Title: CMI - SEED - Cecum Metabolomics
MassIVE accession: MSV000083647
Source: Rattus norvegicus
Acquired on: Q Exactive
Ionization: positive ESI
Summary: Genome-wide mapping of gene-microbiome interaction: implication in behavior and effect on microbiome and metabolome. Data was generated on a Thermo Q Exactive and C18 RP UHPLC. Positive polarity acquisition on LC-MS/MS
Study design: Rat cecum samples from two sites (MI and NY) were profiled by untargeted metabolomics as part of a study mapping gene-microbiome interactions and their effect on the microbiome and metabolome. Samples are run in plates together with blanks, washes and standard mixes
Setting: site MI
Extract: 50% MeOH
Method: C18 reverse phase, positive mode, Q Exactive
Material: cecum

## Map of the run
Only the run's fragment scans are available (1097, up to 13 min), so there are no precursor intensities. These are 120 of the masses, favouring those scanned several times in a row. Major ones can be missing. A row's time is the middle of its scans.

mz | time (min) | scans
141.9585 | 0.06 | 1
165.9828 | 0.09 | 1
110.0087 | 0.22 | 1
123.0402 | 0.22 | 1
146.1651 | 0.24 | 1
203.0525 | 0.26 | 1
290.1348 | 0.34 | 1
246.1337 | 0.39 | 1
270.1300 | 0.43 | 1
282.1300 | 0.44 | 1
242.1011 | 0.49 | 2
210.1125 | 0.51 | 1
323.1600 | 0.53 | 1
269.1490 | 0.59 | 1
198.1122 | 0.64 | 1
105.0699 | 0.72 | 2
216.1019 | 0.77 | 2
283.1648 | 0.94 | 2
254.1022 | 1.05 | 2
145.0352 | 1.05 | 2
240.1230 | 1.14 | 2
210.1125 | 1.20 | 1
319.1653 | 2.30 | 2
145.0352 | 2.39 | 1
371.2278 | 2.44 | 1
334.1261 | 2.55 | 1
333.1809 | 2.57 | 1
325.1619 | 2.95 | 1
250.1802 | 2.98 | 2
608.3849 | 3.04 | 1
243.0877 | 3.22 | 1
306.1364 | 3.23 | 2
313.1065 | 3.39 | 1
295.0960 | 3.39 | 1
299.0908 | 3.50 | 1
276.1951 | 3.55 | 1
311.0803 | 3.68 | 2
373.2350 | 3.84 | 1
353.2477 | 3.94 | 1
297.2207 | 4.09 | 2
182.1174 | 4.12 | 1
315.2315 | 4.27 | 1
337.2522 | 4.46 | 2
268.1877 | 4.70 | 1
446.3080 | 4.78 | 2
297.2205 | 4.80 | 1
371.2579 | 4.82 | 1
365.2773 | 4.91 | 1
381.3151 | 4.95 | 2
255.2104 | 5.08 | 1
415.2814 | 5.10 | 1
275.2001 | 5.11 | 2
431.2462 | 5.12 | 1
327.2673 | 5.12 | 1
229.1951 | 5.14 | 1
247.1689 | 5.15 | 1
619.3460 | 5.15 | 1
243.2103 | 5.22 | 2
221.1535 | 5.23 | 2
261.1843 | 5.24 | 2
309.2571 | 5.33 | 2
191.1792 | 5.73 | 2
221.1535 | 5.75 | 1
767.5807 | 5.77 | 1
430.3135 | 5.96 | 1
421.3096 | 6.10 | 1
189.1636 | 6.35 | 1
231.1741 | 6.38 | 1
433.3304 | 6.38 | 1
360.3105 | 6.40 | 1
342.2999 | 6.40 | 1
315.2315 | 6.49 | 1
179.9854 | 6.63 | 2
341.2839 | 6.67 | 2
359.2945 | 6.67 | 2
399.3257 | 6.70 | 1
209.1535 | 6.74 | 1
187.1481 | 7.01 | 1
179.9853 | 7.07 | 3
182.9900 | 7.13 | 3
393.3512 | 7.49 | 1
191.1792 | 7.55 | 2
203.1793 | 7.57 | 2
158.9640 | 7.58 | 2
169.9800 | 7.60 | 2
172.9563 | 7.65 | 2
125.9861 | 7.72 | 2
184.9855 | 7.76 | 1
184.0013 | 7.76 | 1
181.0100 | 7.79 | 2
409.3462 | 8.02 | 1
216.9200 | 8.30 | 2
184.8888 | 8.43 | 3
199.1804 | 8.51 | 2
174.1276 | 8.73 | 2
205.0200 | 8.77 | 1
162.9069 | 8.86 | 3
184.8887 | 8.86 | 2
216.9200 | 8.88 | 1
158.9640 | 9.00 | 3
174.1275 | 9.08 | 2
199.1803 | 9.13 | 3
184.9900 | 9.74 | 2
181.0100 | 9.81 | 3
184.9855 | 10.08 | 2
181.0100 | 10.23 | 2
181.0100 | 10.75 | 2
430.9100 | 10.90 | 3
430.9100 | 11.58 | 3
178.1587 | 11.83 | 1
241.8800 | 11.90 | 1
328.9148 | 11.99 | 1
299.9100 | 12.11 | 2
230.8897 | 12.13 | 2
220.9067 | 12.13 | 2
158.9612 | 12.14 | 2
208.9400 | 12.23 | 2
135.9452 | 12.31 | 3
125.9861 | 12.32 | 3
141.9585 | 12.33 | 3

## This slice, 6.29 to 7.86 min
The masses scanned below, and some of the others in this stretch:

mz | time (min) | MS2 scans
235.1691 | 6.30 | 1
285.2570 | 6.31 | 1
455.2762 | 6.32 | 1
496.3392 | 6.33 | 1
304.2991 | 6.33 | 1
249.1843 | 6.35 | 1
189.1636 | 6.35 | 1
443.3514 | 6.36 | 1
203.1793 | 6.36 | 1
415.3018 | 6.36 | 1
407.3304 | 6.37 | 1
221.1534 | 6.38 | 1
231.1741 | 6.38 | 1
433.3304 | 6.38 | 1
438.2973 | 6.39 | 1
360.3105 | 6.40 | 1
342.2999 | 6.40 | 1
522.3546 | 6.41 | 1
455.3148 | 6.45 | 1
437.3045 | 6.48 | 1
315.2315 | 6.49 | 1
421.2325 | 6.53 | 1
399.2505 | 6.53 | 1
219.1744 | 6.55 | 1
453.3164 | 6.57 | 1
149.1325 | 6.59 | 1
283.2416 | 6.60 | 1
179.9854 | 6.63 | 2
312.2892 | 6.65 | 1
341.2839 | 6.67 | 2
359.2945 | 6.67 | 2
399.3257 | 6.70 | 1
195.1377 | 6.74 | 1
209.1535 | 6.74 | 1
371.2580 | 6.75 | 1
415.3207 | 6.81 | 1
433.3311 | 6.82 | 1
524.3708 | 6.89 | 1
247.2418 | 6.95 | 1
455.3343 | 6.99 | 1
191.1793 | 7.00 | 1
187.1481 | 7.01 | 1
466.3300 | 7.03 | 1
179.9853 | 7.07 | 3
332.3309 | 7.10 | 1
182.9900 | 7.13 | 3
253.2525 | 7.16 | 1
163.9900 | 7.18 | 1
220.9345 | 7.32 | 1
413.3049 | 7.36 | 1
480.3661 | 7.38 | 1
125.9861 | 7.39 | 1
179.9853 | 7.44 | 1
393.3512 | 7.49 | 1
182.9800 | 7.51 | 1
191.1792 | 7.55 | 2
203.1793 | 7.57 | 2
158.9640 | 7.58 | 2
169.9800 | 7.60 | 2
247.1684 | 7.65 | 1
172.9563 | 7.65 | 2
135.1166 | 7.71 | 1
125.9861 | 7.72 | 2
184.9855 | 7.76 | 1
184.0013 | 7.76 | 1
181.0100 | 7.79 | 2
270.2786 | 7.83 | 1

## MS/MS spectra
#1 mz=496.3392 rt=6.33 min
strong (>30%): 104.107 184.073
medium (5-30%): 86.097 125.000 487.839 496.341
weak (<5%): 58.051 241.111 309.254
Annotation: [M+H]+ of LPC 16:0, C24H50NO7P (rule-based lipid annotation).

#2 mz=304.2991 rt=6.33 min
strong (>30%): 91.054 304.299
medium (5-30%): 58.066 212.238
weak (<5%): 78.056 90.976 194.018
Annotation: Assigned ions: 212.238 C14H30N+, 91.054 C7H7+, 58.066 C3H8N+. Benzododecinium, CCCCCCCCCCCC[N+](C)(C)Cc1ccccc1 or a close isomer (C21H38N, [M]+). Estimated probability 0.97. Likely class: Benzene and substituted derivatives.

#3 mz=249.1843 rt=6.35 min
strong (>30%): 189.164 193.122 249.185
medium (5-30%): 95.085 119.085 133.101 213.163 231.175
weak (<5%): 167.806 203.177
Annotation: Ion formula C16H25O2+; adduct and structure open. Estimated probability 1.00.

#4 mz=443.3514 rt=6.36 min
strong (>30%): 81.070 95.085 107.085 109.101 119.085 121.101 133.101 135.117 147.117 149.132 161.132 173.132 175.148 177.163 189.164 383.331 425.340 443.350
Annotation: Assigned product ions: 425.340 C29H45O2+, 161.132 C12H17+, 149.132 C11H17+, 95.085 C7H11+. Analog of 22-Hydoxy-2-hopen-1-one (CC(C)(O)C1CCC2(C)C1CCC1(C)C2CCC2C3(C)C(=O)C=CC(C)(C)C3CCC21C); mass difference +1.9793, +O -CH2. Likely C29H46O3, observed as [M+H]+. The formula is firmer than the structure.

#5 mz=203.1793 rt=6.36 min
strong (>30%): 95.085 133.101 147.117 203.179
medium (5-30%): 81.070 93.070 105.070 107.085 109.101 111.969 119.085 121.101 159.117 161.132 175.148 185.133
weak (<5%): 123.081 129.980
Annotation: Fragments: 147.117 C11H15+, 133.101 C10H13+, 95.085 C7H11+. Ion formula C15H23+; adduct and structure open. Estimated probability 1.00.

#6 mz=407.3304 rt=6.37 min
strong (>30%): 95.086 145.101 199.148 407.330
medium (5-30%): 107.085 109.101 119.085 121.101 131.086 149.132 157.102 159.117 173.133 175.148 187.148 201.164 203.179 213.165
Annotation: Elutes with scan 4, and together they fit one molecule, C29H46O3, as [M+H]+ there and [M+H-2H2O]+ here. That would make the ion C29H43O+.

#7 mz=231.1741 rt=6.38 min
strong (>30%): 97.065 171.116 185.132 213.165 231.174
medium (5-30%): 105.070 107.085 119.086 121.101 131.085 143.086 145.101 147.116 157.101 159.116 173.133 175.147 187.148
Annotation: Ion formula C16H23O+; adduct and structure open. Estimated probability 1.00.

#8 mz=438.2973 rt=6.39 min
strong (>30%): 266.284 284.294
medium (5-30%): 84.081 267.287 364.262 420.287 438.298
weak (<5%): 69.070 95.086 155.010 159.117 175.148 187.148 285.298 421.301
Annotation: Level 3: C21H44NO6P | [M+H]+ | LPE O-16:1 or isomer.

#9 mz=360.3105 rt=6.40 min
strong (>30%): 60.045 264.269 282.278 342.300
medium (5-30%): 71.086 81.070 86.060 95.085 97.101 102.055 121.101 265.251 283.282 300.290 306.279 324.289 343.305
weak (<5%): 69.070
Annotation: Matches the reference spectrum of Cer 20:0;O3: C20H41NO4, ion [M+H]+.

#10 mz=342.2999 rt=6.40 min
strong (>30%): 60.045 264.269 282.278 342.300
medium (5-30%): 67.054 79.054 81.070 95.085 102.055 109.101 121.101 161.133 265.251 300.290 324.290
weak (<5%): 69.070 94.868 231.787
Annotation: Elutes with scan 9, and together they fit one molecule, C20H41NO4, as [M+H]+ there and [M+H-H2O]+ here. That would make the ion C20H40NO3+.

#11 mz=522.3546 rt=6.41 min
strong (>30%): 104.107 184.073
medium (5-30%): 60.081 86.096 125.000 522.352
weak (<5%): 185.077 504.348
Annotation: Assigned product ions: 184.073 C5H15NO4P+, 125.000 C2H6O4P+, 104.107 C5H14NO+, 86.096 C5H12N+. Level 3: LPC 18:1 | C26H52NO7P | [M+H]+. The chain is known only by its carbons and double bonds.

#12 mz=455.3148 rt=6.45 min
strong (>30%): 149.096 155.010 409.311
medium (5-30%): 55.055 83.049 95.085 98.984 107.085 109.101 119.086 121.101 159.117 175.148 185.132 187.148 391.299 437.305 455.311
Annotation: Ion formula C29H43O4+; adduct and structure open. Estimated probability 0.98.
Possible structures for C29H42O4 [M+H]+ (probability): CC1(C)CCC2(C(=O)O)CCC3C(=CC(=O)C4C3(C)CCC3C(C)(C)C(=O)CCC34C)C2C1 (0.19); CC1C(=O)CCC2(C)C3=CC(=O)C4C5CC(C)(C)CCC5(C(=O)O)CCC4(C)C3(C)CCC12 (0.05); C=C1CCC2(C(=O)O)CCC3(C)C(=CCC4C5(C)CCC(O)C(C)(C=O)C5CCC43C)C2C1 (0.03); other (0.73)

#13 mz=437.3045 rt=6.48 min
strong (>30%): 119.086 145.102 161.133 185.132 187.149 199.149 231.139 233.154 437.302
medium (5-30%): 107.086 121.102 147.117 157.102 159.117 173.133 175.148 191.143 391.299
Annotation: Assigned ions: 233.154 C15H21O2+, 185.132 C14H17+, 161.133 C12H17+. Ion formula C29H41O3+; adduct and structure open. Estimated probability 1.00.

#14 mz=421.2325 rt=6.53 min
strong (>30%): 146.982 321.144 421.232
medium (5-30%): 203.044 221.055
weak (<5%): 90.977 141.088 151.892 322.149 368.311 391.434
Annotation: Ion C18H39NaO7P+, likely [M+Na]+ of C18H39O7P; structure open. Estimated probability 1.00.
Possible structures for C18H39O7P [M+Na]+ (probability): Tri(butoxyethyl)phosphate, CCCCOCCOP(=O)(OCCOCCCC)OCCOCCCC (0.17); other (0.83)

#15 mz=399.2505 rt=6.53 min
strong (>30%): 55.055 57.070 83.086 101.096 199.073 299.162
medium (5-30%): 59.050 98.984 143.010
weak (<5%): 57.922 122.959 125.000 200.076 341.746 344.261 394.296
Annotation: Elutes with scan 14, and the two masses fit one molecule, C18H39O7P, as [M+Na]+ there and [M+H]+ here. Assigned ions: 199.073 C6H16O5P+, 101.096 C6H13O+, 83.086 C6H11+, 57.070 C4H9+. C18H39O7P, seen as [M+H]+; assigned to Tri(butoxyethyl)phosphate, CCCCOCCOP(=O)(OCCOCCCC)OCCOCCCC. Estimated probability 0.97.
Possible structures for C18H39O7P [M+H]+ (probability): Tri(butoxyethyl)phosphate, CCCCOCCOP(=O)(OCCOCCCC)OCCOCCCC (0.97); other (0.03)

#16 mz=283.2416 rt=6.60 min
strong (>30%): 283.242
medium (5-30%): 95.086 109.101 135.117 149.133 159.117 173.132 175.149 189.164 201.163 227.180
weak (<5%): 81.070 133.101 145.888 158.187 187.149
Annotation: Assigned product ions: 173.132 C13H17+, 159.117 C12H15+, 95.086 C7H11+. Ion formula C21H31+; adduct and structure open. Estimated probability 0.98.

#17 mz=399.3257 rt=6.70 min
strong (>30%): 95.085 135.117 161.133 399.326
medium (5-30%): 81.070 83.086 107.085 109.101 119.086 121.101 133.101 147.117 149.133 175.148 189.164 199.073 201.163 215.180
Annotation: Ion formula C27H43O2+; adduct and structure open. Estimated probability 1.00. Likely class: Steroids and steroid derivatives.
Possible structures (probability): 3-hydroxy-5-cholestenoic acid, CC(CCCC(C)C1CCC2C3CC=C4CC(O)CCC4(C)C3CCC12C)C(=O)O as [M+H-H2O]+ (0.07); 3beta,7beta-Dihydroxy-5beta-cholestan-26-oic acid, CC(CCCC(C)C1CCC2C3C(O)CC4CC(O)CCC4(C)C3CCC12C)C(=O)O as [M+H-2H2O]+ (0.06); other (0.87)

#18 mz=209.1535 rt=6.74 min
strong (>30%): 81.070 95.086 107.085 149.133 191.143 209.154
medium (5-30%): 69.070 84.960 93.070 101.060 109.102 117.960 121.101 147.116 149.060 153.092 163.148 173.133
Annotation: Ion formula C13H21O2+; adduct and structure open. Estimated probability 1.00.

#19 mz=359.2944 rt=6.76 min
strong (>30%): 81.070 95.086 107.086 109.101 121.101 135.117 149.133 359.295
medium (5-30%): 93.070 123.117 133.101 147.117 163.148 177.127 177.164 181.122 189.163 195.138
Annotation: Peaks explained: 135.117 C10H15+, 95.086 C7H11+. Level 2: Lithocholic acid | C24H40O3 | [M+H-H2O]+ | CC(CCC(=O)O)C1CCC2C3CCC4CC(O)CCC4(C)C3CCC12C

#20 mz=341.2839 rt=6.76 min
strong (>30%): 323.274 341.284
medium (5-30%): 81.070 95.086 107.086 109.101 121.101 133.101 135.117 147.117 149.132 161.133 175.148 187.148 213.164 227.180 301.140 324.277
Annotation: Appears at about the same time as scan 19, and the two masses fit one molecule, C24H40O3, as [M+H-H2O]+ there and [M+H-2H2O]+ here. That would make the ion C24H37O+.
Possible structures (probability): CC(CCC=O)C1CCC2C3CCC4CC(O)CCC4(C)C3=CCC12C as [M+H-H2O]+ (0.04); CC(=O)CCCC1CCC2C3CC=C4CC(O)CCC4(C)C3CCC12C as [M+H-H2O]+ (0.03); Lithocholic acid, CC(CCC(=O)O)C1CCC2C3CCC4CC(O)CCC4(C)C3CCC12C as [M+H-2H2O]+ (0.03); other (0.90)

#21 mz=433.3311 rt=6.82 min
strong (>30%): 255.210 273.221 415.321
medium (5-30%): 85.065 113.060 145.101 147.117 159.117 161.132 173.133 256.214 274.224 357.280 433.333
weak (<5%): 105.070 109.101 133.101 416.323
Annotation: Ion formula C27H45O4+; adduct and structure open. Estimated probability 1.00.

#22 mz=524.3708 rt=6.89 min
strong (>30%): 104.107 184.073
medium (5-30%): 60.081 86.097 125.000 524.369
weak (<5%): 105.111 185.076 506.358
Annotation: [M+H]+ of LPC 18:0, C26H54NO7P (rule-based lipid annotation).

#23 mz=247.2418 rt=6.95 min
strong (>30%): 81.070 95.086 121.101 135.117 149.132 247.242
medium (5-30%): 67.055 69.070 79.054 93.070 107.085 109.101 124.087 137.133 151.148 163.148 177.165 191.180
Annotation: Ion formula C18H31+; adduct and structure open. Estimated probability 1.00.

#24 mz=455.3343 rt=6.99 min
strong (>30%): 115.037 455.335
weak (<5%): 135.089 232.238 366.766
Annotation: Ion formula C24H48NaO6+; adduct and structure open. Estimated probability 0.91.

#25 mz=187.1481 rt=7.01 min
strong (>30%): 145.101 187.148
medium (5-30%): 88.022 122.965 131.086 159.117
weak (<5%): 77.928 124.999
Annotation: Ion formula C14H19+; adduct and structure open. Estimated probability 1.00.

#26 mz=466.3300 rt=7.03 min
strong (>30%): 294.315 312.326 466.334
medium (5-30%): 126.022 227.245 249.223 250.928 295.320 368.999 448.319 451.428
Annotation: Ion C23H49NO6P+, likely [M+H]+ of C23H48NO6P; structure open. Estimated probability 0.94.
Possible structures for C23H48NO6P [M+H]+ (probability): CCCCCCCCC=CCCCCCCCCNCCOP(=O)(O)OCC(O)CO (in silico) (0.09); other (0.91)

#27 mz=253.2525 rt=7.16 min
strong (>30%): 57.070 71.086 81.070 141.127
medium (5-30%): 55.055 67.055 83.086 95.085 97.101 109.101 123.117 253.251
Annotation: Ion formula C17H33O+; adduct and structure open. Estimated probability 1.00.

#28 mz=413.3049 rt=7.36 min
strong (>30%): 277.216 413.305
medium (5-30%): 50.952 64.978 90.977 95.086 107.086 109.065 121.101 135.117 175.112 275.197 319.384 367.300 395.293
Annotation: Ion formula C27H41O3+; adduct and structure open. Estimated probability 1.00. Likely class: Steroids and steroid derivatives.

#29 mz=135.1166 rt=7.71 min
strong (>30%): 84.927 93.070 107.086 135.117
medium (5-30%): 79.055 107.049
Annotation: Ion formula C10H15+; adduct and structure open. Estimated probability 1.00.

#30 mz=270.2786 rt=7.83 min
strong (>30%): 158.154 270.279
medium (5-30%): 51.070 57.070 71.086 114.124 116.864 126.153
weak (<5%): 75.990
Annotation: Assigned ions: 158.154 C9H20NO+, 71.086 C5H11+. Ion C17H36NO+, likely [M+H]+ of C17H35NO; structure open. Estimated probability 0.95.
Possible structures for C17H35NO [M+H]+ (probability): N,N-bis(2-ethylhexyl)formamide, CCCCC(CC)CN(C=O)CC(CC)CCCC (0.28); N,N-dioctylformamide, CCCCCCCCN(C=O)CCCCCCCC (0.06); N-octylnonanamide, CCCCCCCCNC(=O)CCCCCCCC (0.04); other (0.62)

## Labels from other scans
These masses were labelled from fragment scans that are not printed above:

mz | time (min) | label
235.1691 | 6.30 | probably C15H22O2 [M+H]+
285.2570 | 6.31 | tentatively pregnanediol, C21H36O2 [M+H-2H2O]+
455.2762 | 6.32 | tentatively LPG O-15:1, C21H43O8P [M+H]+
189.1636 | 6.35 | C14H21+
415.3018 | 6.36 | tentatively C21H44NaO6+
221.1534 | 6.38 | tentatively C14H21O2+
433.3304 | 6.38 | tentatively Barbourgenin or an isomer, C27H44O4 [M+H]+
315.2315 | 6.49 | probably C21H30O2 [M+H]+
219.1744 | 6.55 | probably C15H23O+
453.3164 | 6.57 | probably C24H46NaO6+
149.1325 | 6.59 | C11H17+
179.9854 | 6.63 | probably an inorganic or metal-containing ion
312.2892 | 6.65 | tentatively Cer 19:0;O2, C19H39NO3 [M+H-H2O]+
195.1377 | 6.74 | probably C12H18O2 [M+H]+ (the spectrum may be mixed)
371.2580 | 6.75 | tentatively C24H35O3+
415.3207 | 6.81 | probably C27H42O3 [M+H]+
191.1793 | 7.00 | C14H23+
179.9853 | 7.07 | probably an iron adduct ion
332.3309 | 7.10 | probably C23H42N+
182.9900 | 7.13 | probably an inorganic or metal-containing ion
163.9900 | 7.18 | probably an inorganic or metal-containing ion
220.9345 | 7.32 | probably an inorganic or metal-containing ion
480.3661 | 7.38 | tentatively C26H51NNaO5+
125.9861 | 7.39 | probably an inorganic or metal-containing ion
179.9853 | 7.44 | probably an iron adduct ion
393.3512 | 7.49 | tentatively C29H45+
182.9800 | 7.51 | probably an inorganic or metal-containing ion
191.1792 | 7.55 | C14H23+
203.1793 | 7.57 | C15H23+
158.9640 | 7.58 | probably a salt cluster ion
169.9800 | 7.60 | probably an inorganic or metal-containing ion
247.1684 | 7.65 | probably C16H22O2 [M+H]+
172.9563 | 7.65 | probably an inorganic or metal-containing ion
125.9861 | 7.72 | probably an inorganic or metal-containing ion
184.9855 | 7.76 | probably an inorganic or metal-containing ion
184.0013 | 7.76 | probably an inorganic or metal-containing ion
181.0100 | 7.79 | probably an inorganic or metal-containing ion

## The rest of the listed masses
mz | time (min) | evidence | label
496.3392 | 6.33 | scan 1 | LPC 16:0, C24H50NO7P [M+H]+
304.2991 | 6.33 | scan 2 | Benzododecinium or an isomer, C21H38N [M]+, usually a lab contaminant
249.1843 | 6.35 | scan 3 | C16H25O2+
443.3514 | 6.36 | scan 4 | probably C29H46O3 [M+H]+
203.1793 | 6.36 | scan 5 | C15H23+
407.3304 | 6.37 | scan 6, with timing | probably [M+H-2H2O]+ of the molecule that gives 443.3514 (C29H46O3)
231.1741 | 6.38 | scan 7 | C16H23O+
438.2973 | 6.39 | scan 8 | tentatively LPE O-16:1 or an isomer, C21H44NO6P [M+H]+
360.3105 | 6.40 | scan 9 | putatively Cer 20:0;O3, C20H41NO4 [M+H]+
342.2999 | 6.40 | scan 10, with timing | probably [M+H-H2O]+ of the molecule that gives 360.3105 (putatively Cer 20:0;O3)
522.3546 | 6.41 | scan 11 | LPC 18:1, C26H52NO7P [M+H]+
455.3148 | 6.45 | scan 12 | C29H43O4+
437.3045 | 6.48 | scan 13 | C29H41O3+
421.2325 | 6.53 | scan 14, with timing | probably [M+Na]+ of the molecule that gives 399.2505 (Tri(butoxyethyl)phosphate), usually a lab contaminant
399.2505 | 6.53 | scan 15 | Tri(butoxyethyl)phosphate, C18H39O7P [M+H]+, usually a lab contaminant
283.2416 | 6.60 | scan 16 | C21H31+
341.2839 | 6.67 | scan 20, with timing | probably [M+H-2H2O]+ of the molecule that gives 359.2945 (putatively Lithocholic acid)
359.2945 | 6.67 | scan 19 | putatively Lithocholic acid, C24H40O3 [M+H-H2O]+
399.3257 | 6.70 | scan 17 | C27H43O2+
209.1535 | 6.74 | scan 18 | C13H21O2+
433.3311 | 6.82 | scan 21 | C27H45O4+
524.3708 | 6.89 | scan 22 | LPC 18:0, C26H54NO7P [M+H]+
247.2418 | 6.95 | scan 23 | C18H31+
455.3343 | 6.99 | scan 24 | C24H48NaO6+
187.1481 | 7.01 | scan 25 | C14H19+
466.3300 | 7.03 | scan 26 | probably C23H48NO6P [M+H]+
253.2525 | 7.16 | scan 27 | C17H33O+
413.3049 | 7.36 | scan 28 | C27H41O3+
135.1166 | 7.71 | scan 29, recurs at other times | C10H15+ (perhaps background, or a peak's tail)
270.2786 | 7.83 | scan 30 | probably C17H35NO [M+H]+

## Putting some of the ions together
- At 6.36 min, 2 masses probably come from one molecule, C29H46O3: 443.3514 [M+H]+ and 407.3304 [M+H-2H2O]+.
- At 6.40 min, 2 masses probably come from one molecule, putatively Cer 20:0;O3 (C20H41NO4): 360.3105 [M+H]+ and 342.2999 [M+H-H2O]+.
- At 6.53 min, 2 masses probably come from one molecule, Tri(butoxyethyl)phosphate (C18H39O7P), usually a lab contaminant: 399.2505 [M+H]+ and 421.2325 [M+Na]+.
- At 6.67 min, 2 masses probably come from one molecule, putatively Lithocholic acid (C24H40O3): 359.2945 [M+H-H2O]+ and 341.2839 [M+H-2H2O]+.